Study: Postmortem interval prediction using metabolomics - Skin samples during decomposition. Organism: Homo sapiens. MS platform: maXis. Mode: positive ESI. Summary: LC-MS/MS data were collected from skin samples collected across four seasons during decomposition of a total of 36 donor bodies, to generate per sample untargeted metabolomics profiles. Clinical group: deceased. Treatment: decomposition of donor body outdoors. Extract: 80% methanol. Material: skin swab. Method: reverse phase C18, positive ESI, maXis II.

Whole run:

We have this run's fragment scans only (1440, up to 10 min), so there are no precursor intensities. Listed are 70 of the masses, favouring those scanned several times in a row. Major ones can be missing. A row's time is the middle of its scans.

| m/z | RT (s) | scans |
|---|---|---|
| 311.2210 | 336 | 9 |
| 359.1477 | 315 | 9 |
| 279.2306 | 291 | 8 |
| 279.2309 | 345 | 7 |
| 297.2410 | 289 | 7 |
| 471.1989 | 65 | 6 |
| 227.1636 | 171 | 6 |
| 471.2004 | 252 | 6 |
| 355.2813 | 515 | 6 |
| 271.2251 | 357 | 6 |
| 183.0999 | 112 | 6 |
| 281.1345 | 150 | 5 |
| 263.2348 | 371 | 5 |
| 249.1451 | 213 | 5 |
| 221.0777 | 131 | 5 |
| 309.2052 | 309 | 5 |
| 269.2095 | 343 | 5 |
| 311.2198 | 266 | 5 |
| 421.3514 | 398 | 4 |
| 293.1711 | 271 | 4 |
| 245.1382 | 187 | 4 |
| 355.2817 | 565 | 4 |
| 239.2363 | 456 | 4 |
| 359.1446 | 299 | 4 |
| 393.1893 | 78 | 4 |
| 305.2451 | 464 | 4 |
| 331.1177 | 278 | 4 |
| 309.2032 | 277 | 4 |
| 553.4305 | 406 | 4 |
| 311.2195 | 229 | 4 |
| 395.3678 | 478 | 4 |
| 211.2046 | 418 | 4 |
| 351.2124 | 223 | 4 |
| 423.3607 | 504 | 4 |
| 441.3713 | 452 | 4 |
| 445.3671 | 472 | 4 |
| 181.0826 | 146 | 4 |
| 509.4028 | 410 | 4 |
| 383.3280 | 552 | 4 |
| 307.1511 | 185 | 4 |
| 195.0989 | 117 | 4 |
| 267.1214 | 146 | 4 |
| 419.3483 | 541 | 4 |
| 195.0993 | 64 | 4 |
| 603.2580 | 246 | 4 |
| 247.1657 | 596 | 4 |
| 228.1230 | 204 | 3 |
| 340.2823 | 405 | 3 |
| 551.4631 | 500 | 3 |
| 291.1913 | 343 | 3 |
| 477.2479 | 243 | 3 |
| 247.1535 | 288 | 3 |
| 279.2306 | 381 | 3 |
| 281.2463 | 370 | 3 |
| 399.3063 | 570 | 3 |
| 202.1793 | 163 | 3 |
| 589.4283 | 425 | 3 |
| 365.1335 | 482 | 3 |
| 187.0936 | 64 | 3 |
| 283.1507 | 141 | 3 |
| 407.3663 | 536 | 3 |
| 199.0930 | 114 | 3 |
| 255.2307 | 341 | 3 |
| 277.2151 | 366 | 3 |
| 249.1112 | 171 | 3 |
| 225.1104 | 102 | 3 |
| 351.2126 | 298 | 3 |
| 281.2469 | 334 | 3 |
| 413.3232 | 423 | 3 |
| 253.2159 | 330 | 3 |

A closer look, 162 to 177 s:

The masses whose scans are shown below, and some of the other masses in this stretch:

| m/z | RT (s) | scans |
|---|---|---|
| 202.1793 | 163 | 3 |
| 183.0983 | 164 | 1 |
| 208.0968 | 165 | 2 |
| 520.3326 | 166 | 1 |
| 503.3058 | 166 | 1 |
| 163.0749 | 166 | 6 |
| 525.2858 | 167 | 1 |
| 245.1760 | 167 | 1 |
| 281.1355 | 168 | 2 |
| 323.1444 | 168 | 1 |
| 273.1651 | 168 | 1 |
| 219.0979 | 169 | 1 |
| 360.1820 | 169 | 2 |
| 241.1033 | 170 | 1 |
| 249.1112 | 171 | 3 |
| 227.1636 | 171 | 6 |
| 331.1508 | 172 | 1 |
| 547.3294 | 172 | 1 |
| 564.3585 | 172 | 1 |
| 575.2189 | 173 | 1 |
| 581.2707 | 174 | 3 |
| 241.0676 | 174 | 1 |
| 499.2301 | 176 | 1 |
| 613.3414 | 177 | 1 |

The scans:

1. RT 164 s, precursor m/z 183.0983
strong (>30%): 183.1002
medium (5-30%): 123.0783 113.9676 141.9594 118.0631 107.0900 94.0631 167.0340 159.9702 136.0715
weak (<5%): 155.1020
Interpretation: The ion is C8H16NaO3+. This ion alone may not settle the call.

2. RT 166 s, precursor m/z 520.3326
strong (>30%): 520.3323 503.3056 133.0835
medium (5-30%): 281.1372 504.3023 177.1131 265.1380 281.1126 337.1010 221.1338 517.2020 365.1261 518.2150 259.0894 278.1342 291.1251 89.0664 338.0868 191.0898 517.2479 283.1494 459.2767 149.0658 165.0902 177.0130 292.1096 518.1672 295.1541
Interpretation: Best ion formula, uncertain: C22H50NO12+. This scan alone may not settle the call.

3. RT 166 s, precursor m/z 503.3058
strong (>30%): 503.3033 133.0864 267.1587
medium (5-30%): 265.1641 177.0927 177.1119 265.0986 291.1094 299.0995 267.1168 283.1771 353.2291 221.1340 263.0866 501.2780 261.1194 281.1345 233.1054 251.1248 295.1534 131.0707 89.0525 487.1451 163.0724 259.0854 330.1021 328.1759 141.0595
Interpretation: Tentatively undecaethylene glycol, OCCOCCOCCOCCOCCOCCOCCOCCOCCOCCOCCO (C22H46O12, [M+H]+).

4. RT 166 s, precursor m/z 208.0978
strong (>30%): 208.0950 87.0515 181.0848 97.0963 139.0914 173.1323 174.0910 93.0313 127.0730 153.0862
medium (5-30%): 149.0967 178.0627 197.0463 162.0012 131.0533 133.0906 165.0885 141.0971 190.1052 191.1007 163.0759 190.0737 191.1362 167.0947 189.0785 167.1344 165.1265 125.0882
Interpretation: Best ion formula, uncertain: C11H14NO3+. This scan alone may not settle the call. Some main peaks are unassigned, so the spectrum may be mixed.

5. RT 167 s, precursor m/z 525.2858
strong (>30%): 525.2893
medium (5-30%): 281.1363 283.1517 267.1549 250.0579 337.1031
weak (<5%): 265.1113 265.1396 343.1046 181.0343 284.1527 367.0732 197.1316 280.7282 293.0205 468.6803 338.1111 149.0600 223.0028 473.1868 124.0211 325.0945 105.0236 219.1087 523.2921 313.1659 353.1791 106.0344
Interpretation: Appears at about the same time as scan 3, and together they fit one molecule, C22H46O12, as [M+H]+ there and [M+Na]+ here. [M+Na]+ of C22H46O12, probably undecaethylene glycol, OCCOCCOCCOCCOCCOCCOCCOCCOCCOCCOCCO. Class: Organooxygen compounds. This ion alone may not settle the call.
Peak formulas, by exact mass: 149.0600 C9H9O2+; 181.0343 C5H9O7+; 353.1791 C15H29O9+; 525.2893 precursor

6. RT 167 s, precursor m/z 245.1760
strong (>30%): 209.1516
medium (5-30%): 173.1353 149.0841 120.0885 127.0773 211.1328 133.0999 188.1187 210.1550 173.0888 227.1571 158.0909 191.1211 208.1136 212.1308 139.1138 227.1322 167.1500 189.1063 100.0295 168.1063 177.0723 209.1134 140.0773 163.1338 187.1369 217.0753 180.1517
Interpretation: Best ion formula, uncertain: C13H25O4+. This scan alone may not settle the call. Some main peaks are unassigned, so the spectrum may be mixed.

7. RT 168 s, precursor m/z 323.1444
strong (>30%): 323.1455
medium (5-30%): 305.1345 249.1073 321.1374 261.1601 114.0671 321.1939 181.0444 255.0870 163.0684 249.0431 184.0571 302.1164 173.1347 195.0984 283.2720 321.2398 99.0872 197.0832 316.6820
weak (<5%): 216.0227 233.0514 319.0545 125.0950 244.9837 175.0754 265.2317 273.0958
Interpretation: Mass differences fit H2O to 305.1345.

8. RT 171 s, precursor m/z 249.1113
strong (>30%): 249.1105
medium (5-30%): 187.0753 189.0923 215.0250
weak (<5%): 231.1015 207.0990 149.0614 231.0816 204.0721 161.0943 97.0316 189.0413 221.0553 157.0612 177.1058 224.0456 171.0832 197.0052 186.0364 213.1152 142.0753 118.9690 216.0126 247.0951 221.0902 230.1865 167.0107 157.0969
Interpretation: Best ion formula, uncertain: C14H17O4+.

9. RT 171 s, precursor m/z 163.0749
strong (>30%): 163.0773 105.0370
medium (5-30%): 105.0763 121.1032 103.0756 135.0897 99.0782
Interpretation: Best ion formula, uncertain: C10H11O2+.

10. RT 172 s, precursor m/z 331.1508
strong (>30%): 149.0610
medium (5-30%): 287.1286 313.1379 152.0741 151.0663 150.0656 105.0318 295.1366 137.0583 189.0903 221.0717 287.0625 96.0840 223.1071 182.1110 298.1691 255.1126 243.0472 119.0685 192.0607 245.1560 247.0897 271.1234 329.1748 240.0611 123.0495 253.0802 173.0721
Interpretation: Likely formula C19H22O5 ([M+H]+, ion C19H23O5+). This scan alone may not settle the call.
Peak formulas, by exact mass: 105.0318 C7H5O+; 137.0583 C8H9O2+; 149.0610 C9H9O2+; 189.0903 C12H13O2+; 245.1560 C16H21O2+ (C3H2O3 lost); 287.1286 C17H19O4+ (C2H4O lost)

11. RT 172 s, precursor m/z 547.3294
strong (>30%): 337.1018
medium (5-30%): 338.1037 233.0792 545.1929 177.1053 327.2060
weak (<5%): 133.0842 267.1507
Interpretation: The ion is C24H51O13+. This scan alone may not settle the call. Some main peaks are unassigned, so the spectrum may be mixed.

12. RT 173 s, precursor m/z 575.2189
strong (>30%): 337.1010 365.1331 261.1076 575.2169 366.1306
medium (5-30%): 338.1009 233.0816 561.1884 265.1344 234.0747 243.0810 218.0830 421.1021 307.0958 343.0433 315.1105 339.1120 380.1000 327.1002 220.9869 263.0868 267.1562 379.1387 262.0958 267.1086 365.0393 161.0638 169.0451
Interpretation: Best ion formula, uncertain: C31H36NaO9+. This scan alone may not settle the call.
Peak formulas, by exact mass: 233.0816 C13H13O4+; 243.0810 C18H11O+; 261.1076 C13H18NaO4+; 267.1086 C10H19O8+; 267.1562 C13H24NaO4+; 315.1105 C14H19O8+; 365.1331 C20H22NaO5+

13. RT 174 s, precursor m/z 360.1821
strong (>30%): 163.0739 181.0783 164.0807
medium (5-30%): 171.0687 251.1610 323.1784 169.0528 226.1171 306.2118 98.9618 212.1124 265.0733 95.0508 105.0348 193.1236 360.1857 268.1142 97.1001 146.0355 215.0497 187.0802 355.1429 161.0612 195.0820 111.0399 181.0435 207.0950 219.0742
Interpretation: The ion is C20H26NO5+. This scan alone may not settle the call. Some main peaks are unassigned, so the spectrum may be mixed.

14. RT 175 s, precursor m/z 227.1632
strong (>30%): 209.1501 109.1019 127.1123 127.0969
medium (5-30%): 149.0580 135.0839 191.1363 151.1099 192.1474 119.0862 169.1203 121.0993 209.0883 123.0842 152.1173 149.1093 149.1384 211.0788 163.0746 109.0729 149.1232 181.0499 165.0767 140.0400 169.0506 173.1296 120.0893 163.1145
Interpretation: Low-mass fragments fit 149.1384 C5H17N4O+, 109.1019 C8H13+.

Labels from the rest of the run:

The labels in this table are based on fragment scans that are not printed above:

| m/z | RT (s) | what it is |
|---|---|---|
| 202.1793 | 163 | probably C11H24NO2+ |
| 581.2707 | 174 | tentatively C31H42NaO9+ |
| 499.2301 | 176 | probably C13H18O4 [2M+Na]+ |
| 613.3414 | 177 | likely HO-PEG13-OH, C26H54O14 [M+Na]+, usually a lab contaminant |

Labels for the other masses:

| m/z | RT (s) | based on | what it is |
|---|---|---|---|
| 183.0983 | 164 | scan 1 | probably C8H16NaO3+ |
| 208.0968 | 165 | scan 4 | tentatively C11H14NO3+ (the spectrum may be mixed) |
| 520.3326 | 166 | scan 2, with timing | probably [M+NH4]+ of the molecule that gives 525.2858 (likely undecaethylene glycol), usually a lab contaminant |
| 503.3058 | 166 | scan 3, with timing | probably [M+H]+ of the molecule that gives 525.2858 (likely undecaethylene glycol), usually a lab contaminant |
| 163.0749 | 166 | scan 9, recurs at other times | tentatively C10H11O2+ (perhaps background, or a peak's tail) |
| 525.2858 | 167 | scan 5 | likely undecaethylene glycol, C22H46O12 [M+Na]+, usually a lab contaminant |
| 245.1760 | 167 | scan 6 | tentatively C13H25O4+ (the spectrum may be mixed) |
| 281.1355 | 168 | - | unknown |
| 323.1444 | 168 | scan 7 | unknown |
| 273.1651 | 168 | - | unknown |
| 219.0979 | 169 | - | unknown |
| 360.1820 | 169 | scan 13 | probably C20H26NO5+ (the spectrum may be mixed) |
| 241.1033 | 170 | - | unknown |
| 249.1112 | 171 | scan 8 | tentatively C14H17O4+ |
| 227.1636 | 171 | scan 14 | unknown |
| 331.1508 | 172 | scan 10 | probably C19H22O5 [M+H]+ |
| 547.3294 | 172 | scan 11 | probably C24H51O13+ (the spectrum may be mixed) |
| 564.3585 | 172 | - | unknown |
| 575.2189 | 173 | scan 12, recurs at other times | tentatively C31H36NaO9+ (perhaps background, or a peak's tail) |
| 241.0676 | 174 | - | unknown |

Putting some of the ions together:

- At 167 s, 3 masses probably come from one molecule, likely undecaethylene glycol (C22H46O12), usually a lab contaminant: 525.2858 [M+Na]+, 503.3058 [M+H]+ and 520.3326 [M+NH4]+.